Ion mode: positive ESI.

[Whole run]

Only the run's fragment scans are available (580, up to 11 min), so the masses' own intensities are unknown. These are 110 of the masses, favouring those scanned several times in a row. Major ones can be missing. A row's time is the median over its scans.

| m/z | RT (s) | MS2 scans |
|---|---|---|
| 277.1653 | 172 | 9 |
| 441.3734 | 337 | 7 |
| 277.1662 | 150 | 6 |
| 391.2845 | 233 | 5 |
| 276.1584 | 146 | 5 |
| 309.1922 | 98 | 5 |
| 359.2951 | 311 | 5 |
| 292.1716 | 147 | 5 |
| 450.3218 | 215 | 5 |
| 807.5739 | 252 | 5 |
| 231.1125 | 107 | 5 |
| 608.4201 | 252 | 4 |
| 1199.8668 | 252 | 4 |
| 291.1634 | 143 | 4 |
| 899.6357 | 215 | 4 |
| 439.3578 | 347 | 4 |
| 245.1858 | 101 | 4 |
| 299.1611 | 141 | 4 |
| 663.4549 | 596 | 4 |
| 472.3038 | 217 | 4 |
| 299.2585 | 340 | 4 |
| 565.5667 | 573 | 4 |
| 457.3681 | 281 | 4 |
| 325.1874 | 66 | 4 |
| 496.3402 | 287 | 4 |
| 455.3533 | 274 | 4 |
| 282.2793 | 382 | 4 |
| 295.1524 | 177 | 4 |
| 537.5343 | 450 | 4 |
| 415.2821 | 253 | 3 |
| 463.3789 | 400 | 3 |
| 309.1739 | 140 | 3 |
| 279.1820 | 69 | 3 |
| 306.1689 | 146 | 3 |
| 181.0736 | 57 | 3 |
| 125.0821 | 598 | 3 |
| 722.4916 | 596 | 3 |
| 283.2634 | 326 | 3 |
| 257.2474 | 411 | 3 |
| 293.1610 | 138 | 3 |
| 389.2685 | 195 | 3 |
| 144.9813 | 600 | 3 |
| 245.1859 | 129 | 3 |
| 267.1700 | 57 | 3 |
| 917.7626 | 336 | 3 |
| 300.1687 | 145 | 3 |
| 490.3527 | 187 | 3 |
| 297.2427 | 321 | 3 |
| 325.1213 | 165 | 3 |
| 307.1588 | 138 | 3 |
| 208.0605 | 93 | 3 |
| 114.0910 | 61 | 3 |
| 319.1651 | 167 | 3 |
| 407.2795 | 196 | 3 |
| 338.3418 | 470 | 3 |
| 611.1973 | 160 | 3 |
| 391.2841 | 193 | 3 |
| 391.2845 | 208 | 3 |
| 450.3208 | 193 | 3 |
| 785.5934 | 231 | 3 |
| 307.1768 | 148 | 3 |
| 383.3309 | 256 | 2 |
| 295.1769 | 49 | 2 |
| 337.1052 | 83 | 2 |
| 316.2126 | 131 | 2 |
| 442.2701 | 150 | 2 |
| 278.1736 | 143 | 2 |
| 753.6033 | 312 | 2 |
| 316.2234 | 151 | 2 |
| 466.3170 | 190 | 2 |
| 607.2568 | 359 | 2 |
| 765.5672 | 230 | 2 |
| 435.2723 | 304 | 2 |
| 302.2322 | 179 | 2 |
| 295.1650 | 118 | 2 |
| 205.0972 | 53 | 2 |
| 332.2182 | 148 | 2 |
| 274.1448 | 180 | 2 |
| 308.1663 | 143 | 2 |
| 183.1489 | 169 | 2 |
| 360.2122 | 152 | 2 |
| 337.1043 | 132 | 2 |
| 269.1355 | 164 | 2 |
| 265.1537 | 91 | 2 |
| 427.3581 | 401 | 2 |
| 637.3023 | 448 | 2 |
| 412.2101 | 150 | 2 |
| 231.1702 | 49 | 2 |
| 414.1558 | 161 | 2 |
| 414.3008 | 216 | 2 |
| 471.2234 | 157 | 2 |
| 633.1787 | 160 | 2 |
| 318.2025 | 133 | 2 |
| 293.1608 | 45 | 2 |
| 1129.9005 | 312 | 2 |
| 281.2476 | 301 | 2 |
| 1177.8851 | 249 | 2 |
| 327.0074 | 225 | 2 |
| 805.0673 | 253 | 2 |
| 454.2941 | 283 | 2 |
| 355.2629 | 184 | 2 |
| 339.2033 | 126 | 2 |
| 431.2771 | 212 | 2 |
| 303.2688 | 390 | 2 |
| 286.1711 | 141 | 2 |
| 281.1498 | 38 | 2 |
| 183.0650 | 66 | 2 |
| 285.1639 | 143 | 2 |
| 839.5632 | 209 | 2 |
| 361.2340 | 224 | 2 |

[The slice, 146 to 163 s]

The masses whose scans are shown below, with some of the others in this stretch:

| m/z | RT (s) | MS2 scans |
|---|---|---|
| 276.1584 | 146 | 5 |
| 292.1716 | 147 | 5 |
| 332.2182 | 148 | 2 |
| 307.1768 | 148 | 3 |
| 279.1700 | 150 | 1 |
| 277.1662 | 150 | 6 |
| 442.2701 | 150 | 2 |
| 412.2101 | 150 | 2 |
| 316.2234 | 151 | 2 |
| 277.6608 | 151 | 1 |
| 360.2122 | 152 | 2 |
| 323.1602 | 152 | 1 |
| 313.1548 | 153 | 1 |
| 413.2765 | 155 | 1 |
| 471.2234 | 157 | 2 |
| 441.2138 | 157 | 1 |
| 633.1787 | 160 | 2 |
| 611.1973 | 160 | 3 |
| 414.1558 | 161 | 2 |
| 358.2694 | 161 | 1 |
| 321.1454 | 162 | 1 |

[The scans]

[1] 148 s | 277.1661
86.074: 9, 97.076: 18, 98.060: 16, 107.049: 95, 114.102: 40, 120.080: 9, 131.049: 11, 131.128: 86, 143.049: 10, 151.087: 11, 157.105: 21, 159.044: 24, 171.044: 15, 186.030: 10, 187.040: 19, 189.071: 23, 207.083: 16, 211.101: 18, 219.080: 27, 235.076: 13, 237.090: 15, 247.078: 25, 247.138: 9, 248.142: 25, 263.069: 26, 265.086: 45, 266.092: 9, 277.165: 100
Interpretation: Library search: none. No formula scored well. Low-mass fragments fit 131.128 C5H15N4+, 120.080 C8H10N+, 97.076 C5H9N2+.

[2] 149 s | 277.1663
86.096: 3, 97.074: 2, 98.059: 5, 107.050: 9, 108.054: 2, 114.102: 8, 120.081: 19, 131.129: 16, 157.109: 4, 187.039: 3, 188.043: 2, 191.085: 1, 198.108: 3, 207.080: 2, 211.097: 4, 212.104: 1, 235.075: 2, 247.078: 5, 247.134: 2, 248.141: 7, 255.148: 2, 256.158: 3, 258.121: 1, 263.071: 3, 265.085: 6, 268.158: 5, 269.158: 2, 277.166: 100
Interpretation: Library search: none. Candidate ion formulas, none certain: C14H21N4O2+, score 0.19. Low-mass fragments fit 131.129 C5H15N4+, 120.081 C8H10N+, 114.102 C5H12N3+, 86.096 C5H12N+. Often a marker: 120.081 (phenylalanine immonium), 86.096 (leucine or isoleucine immonium); isomers are possible.

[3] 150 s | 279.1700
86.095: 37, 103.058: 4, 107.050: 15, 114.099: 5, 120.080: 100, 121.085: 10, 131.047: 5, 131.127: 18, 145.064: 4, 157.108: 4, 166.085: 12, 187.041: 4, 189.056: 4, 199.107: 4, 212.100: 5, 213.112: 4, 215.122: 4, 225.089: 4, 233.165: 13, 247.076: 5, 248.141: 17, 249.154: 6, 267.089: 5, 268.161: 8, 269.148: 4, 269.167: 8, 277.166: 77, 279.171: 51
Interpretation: Ion C15H23N2O3+, likely [M+H]+ of C15H22N2O3; structure open.

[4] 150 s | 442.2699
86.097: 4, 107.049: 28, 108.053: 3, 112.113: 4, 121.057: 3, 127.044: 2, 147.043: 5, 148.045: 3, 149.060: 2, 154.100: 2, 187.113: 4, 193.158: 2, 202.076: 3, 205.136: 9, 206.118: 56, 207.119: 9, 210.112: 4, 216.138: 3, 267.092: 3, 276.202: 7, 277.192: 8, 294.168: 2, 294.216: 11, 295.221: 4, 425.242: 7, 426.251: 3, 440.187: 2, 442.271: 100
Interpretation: Ion C25H36N3O4+, likely [M+H]+ of C25H35N3O4; structure open. Class: Phenols.
Candidates for C25H35N3O4 [M+H]+, with the chance of each:
- NCCCCN(CCCNC(=O)CCc1ccc(O)cc1)C(=O)CCc1ccc(O)cc1 (in silico) (11%)
- O=C(CCc1ccc(O)cc1)NCCCCNCCCNC(=O)CCc1ccc(O)cc1 (in silico) (5%)
- none of these (84%)
Annotated peaks:
- 86.097: C5H12N+
- 107.049: C7H7O+
- 112.113: C7H14N+
- 147.043: C9H7O2+
- 149.060: C9H9O2+
- 193.158: C13H21O+
- 206.118: C12H16NO2+
- 210.112: C11H16NO3+
- 216.138: C14H18NO+
- 277.192: C16H25N2O2+
- 294.168: C16H24NO4+
- 294.216: C16H28N3O2+
- 425.242: C25H33N2O4+ (loss of NH3)
- 442.271: C25H36N3O4+ (precursor)

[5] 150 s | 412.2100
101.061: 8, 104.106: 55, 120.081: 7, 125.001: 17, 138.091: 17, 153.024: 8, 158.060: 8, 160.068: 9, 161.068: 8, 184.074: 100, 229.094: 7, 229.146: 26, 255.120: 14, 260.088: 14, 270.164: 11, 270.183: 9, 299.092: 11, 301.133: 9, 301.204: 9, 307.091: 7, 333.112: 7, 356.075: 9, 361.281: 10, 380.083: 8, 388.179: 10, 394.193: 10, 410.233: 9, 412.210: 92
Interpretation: Best ion formula, uncertain: C17H35NO8P+.
Annotated peaks:
- 104.106: C5H14NO+
- 120.081: C8H10N+
- 138.091: C8H12NO+
- 158.060: C10H8NO+
- 184.074: C5H15NO4P+
- 229.146: C15H19NO+•
- 260.088: C7H19NO7P+
- 270.183: C11H29NO4P+
- 412.210: C17H35NO8P+ (precursor)

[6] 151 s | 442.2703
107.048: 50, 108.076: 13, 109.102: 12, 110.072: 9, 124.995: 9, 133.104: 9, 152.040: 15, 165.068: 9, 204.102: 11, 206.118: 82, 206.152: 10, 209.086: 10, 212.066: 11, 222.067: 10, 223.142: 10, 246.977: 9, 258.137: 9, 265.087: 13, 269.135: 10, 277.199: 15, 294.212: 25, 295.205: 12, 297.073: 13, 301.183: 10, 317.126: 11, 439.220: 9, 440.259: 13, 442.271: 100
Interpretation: Best ion formula, uncertain: C25H36N3O4+. This scan alone may not settle the call.
Annotated peaks:
- 107.048: C7H7O+
- 109.102: C8H13+
- 204.102: C12H14NO2+
- 206.118: C12H16NO2+
- 212.066: C8H10N3O4+
- 258.137: C15H18N2O2+•
- 295.205: C21H27O+
- 301.183: C22H23N+•
- 442.271: C25H36N3O4+ (precursor)

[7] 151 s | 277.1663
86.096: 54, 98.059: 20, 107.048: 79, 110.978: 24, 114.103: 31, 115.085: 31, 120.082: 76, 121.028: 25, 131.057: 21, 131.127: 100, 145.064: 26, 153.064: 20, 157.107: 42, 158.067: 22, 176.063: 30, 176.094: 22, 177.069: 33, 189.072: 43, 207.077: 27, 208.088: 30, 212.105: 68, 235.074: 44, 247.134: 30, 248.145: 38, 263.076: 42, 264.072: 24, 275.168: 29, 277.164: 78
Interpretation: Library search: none. No formula scored well. Low-mass fragments fit 115.085 C5H11N2O+, 86.096 C5H12N+. Often a marker: 86.096 (leucine or isoleucine immonium); isomers are possible.

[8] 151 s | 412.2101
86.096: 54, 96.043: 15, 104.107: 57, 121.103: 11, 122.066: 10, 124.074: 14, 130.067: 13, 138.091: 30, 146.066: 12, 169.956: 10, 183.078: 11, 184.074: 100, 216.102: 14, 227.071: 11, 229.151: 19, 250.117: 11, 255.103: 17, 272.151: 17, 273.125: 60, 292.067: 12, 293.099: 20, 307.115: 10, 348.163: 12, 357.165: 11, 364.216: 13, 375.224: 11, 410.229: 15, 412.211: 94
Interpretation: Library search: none. No formula scored well. Low-mass fragments fit 104.107 C5H14NO+, 86.096 C5H12N+. Often a marker: 104.107 (choline); isomers are possible.

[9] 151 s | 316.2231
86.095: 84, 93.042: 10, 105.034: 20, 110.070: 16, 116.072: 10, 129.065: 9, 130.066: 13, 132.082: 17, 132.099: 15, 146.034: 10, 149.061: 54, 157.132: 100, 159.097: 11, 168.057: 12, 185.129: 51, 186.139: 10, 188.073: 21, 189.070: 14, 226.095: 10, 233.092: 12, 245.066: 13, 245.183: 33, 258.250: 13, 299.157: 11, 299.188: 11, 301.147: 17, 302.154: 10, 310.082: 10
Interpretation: Best ion formula, uncertain: C15H30N3O4+.
Candidates for C15H29N3O4 [M+H]+, with the chance of each:
- Ala-Leu-Leu, CC(C)CC(NC(=O)C(CC(C)C)NC(=O)C(C)N)C(=O)O (10%)
- Leu-Ala-Leu, CC(C)CC(N)C(=O)NC(C)C(=O)NC(CC(C)C)C(=O)O (7%)
- Ala-Ile-Ile, CCC(C)C(NC(=O)C(NC(=O)C(C)N)C(C)CC)C(=O)O (7%)
- Ala-Ile-Leu, CCC(C)C(NC(=O)C(C)N)C(=O)NC(CC(C)C)C(=O)O (6%)
- Ile-Ala-Ile, CCC(C)C(N)C(=O)NC(C)C(=O)NC(C(=O)O)C(C)CC (4%)
- none of these (66%)
Annotated peaks:
- 86.095: C5H12N+
- 105.034: C7H5O+
- 110.070: C5H8N3+
- 129.065: C5H9N2O2+
- 157.132: C8H17N2O+
- 185.129: C9H17N2O2+
- 186.139: C14H18+•

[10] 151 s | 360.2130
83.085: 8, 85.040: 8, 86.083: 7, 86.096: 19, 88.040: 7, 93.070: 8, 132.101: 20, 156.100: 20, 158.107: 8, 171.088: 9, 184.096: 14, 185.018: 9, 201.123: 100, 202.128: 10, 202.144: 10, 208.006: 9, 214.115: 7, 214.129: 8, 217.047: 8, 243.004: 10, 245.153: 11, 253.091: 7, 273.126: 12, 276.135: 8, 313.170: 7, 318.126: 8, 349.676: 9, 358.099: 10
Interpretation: Best ion formula, uncertain: C16H30N3O6+. This spectrum alone may not be enough to confirm it.
Annotated peaks:
- 83.085: C6H11+
- 85.040: C3H5N2O+
- 86.096: C5H12N+
- 88.040: C3H6NO2+
- 93.070: C7H9+
- 132.101: C6H14NO2+
- 184.096: C9H14NO3+
- 185.018: C6H5N2O5+
- 201.123: C9H17N2O3+
- 202.144: C10H20NO3+
- 245.153: C14H19N3O+•

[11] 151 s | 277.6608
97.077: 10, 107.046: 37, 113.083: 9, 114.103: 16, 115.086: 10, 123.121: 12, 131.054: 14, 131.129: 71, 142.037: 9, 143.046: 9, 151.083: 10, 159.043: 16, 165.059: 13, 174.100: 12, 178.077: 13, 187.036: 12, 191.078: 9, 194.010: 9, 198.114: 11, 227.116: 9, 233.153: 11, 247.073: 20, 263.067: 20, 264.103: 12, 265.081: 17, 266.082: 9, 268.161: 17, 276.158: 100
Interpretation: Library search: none. No formula scored well.

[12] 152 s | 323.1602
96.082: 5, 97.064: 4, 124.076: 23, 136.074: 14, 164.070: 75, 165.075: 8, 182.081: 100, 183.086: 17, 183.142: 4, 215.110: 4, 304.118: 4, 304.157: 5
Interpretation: Best ion formula, uncertain: C16H23N2O5+.
Annotated peaks:
- 124.076: C7H10NO+
- 136.074: C8H10NO+
- 164.070: C9H10NO2+
- 182.081: C9H12NO3+

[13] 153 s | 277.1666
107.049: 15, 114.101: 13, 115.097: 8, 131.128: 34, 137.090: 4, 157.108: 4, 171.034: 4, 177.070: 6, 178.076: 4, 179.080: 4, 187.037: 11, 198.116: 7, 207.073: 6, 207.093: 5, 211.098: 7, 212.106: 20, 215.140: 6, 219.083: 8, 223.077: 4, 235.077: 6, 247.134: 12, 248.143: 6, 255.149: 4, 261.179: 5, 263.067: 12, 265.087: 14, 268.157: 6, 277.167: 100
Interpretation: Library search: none. No formula scored well. Low-mass fragments fit 131.128 C5H15N4+, 115.097 C4H11N4+.

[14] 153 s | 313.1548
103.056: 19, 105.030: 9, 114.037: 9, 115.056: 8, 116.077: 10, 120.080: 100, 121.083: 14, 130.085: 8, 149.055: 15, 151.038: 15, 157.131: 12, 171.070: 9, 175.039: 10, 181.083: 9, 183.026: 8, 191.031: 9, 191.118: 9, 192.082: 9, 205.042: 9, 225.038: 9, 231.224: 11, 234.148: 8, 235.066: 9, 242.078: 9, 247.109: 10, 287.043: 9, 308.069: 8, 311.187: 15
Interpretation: Ion C18H21N2O3+, likely [M+H]+ of C18H20N2O3; structure open. Class: Carboxylic acids and derivatives.
Candidates for C18H20N2O3 [M+H]+, with the chance of each:
- Phe-Phe, NC(Cc1ccccc1)C(=O)NC(Cc1ccccc1)C(=O)O (38%)
- Cc1ccc(NC(=O)NC(Cc2ccccc2)C(=O)O)cc1C (13%)
- Cc1cccc(NC(=O)NC(Cc2ccccc2)C(=O)O)c1C (3%)
- none of these (46%)
Annotated peaks:
- 105.030: C2H5N2O3+
- 120.080: C8H10N+
- 130.085: C6H12NO2+
- 151.038: C8H7O3+
- 175.039: C10H7O3+
- 191.118: C11H15N2O+
- 192.082: C14H10N+
- 247.109: C13H15N2O3+ (loss of C5H6)

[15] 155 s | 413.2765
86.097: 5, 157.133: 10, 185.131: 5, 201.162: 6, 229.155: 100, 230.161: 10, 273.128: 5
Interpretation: Ion C20H37N4O5+, likely [M+H]+ of C20H36N4O5; structure open. Class: Polypeptides.
Annotated peaks:
- 86.097: C5H12N+
- 157.133: C8H17N2O+
- 185.131: C14H17+
- 229.155: C11H21N2O3+

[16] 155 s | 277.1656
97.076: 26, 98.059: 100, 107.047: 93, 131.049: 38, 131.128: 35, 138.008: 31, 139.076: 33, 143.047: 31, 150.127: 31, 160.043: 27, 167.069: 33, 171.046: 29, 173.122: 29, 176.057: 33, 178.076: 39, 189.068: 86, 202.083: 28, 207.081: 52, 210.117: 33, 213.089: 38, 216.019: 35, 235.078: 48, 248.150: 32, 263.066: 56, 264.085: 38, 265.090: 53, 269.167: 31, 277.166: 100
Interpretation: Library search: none. No formula scored well. Low-mass fragments fit 150.127 C10H16N+, 131.128 C5H15N4+, 97.076 C5H9N2+.

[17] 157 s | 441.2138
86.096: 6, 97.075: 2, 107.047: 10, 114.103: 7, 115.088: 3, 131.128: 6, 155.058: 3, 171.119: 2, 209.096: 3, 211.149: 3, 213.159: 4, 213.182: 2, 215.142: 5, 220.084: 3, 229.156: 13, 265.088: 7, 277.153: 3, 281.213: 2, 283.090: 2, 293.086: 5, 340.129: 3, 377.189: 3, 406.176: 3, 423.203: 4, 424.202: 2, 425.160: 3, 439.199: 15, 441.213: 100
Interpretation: Best ion formula, uncertain: C23H29N4O5+.
Annotated peaks:
- 86.096: C5H12N+
- 97.075: C5H9N2+
- 107.047: C5H5N3+•
- 114.103: C5H12N3+
- 131.128: C5H15N4+
- 155.058: C7H9NO3+•
- 209.096: C15H13O+
- 211.149: C16H19+
- 213.159: C11H21N2O2+
- 215.142: C15H19O+
- 220.084: C11H12N2O3+•
- 229.156: C11H21N2O3+
- 265.088: C20H11N+•
- 277.153: C15H21N2O3+
- 281.213: C20H27N+•
- 340.129: C18H18N3O4+
- 406.176: C23H24N3O4+ (loss of H2O + NH3)
- 423.203: C23H27N4O4+ (loss of H2O)
- 441.213: C23H29N4O5+ (precursor)

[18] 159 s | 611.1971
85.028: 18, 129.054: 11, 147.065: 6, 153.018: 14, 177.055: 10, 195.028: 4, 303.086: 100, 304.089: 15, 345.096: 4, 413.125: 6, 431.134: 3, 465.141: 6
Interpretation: Tentatively Hesperidin, COc1ccc(C2CC(=O)c3c(O)cc(OC4OC(COC5OC(C)C(O)C(O)C5O)C(O)C(O)C4O)cc3O2)cc1O or a related isomer (C28H34O15, [M+H]+). Class: Flavonoids.
Annotated peaks:
- 85.028: C4H5O2+
- 129.054: C6H9O3+
- 147.065: C6H11O4+
- 153.018: C7H5O4+
- 177.055: C10H9O3+
- 303.086: C16H15O6+
- 413.125: C22H21O8+
- 465.141: C22H25O11+

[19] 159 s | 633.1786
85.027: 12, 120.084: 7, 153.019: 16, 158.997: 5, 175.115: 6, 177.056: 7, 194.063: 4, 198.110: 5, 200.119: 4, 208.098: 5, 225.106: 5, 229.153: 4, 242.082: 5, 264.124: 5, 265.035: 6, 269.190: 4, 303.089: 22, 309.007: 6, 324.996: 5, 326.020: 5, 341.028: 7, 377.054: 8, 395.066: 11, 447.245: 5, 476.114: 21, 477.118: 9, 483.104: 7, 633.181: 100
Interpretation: Comes out with scan 18, and together they fit one molecule, C28H34O15, as [M+H]+ there and [M+Na]+ here. So this ion is probably C28H34NaO15+.

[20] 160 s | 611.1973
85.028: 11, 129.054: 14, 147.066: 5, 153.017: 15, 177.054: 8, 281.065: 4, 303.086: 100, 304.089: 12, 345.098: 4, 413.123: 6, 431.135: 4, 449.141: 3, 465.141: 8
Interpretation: Tentatively Hesperidin, COc1ccc(C2CC(=O)c3c(O)cc(OC4OC(COC5OC(C)C(O)C(O)C5O)C(O)C(O)C4O)cc3O2)cc1O or a related isomer (C28H34O15, [M+H]+). Class: Flavonoids.
Annotated peaks:
- 85.028: C4H5O2+
- 129.054: C6H9O3+
- 147.066: C6H11O4+
- 153.017: C7H5O4+
- 177.054: C10H9O3+
- 281.065: C13H13O7+
- 303.086: C16H15O6+
- 345.098: C18H17O7+
- 413.123: C22H21O8+
- 431.135: C22H23O9+
- 465.141: C22H25O11+

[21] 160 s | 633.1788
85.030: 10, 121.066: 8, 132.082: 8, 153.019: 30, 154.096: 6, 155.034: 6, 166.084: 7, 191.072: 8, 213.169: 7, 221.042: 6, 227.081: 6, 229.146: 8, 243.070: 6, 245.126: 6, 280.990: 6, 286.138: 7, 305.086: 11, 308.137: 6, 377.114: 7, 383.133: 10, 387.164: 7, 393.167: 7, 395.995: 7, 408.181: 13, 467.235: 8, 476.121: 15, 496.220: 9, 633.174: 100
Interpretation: Appears at about the same time as scan 18, and together they fit one molecule, C28H34O15, as [M+H]+ there and [M+Na]+ here. Without that clue: Neohesperidin, COc1ccc(C2CC(=O)c3c(O)cc(OC4OC(CO)C(O)C(O)C4OC4OC(C)C(O)C(O)C4O)cc3O2)cc1O or a close isomer (C28H34O15, [M+Na]+). Class: Flavonoids. This ion alone may not settle the call.
Annotated peaks:
- 153.019: C7H5O4+
- 155.034: C7H7O4+
- 221.042: C9H10NaO5+
- 243.070: C7H15O9+
- 280.990: C9H6NaO9+
- 305.086: C12H17O9+
- 308.137: C18H21NaO3+•
- 633.174: C28H34NaO15+ (precursor)

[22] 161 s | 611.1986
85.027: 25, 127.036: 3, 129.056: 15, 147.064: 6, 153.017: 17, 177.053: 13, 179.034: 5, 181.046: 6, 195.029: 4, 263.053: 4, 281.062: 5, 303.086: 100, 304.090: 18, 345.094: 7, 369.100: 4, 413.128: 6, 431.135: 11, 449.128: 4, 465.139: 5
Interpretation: Appears at about the same time as scan 21, and the two masses fit one molecule, C28H34O15, as [M+Na]+ there and [M+H]+ here. C28H34O15, [M+H]+: Neohesperidin or an isomer (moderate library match). COc1ccc(C2CC(=O)c3c(O)cc(OC4OC(CO)C(O)C(O)C4OC4OC(C)C(O)C(O)C4O)cc3O2)cc1O The isomer 7-[(2-O-alpha-L-Rhamnopyranosyl-beta-D-glucopyranosyl)oxy]-4',5-dihydroxy-3'-methoxyflavanone (COc1cc(C2CC(=O)c3c(O)cc(OC4OC(CO)C(O)C(O)C4OC4OC(C)C(O)C(O)C4O)cc3O2)ccc1O) fits about as well. Compound class: Phenylpropanoids and polyketides > Flavonoids.
Annotated peaks:
- 85.027: C4H5O2+
- 147.064: C6H11O4+
- 153.017: C7H5O4+
- 179.034: C9H7O4+
- 195.029: C9H7O5+
- 263.053: C13H11O6+
- 303.086: C16H15O6+
- 345.094: C18H17O7+
- 369.100: C13H21O12+
- 413.128: C15H25O13+
- 431.135: C22H23O9+
- 465.139: C22H25O11+

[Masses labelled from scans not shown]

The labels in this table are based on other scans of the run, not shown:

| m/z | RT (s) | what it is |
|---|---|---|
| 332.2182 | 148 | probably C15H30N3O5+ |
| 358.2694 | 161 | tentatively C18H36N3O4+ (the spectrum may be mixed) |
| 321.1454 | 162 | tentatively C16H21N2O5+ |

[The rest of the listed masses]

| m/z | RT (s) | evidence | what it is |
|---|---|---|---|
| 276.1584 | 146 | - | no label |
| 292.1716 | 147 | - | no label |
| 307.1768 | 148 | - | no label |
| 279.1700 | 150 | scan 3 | probably C15H22N2O3 [M+H]+ |
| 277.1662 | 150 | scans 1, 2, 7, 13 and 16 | no label |
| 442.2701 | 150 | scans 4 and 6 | probably C25H35N3O4 [M+H]+ |
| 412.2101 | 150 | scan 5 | tentatively C17H35NO8P+ |
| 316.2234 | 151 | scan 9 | tentatively C15H30N3O4+ |
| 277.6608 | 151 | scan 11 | no label |
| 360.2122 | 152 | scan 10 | tentatively C16H30N3O6+ |
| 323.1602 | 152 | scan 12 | tentatively C16H23N2O5+ |
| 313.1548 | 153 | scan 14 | probably C18H20N2O3 [M+H]+ |
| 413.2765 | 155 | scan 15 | probably C20H36N4O5 [M+H]+ |
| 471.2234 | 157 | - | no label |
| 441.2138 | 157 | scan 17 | tentatively C23H29N4O5+ |
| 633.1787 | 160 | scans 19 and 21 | likely Neohesperidin or an isomer, C28H34O15 [M+Na]+ |
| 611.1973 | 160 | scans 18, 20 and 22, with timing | tentatively Hesperidin or an isomer, C28H34O15 [M+H]+, though it may just be [M+H]+ of the molecule that gives 633.1787 (likely Neohesperidin or an isomer) |
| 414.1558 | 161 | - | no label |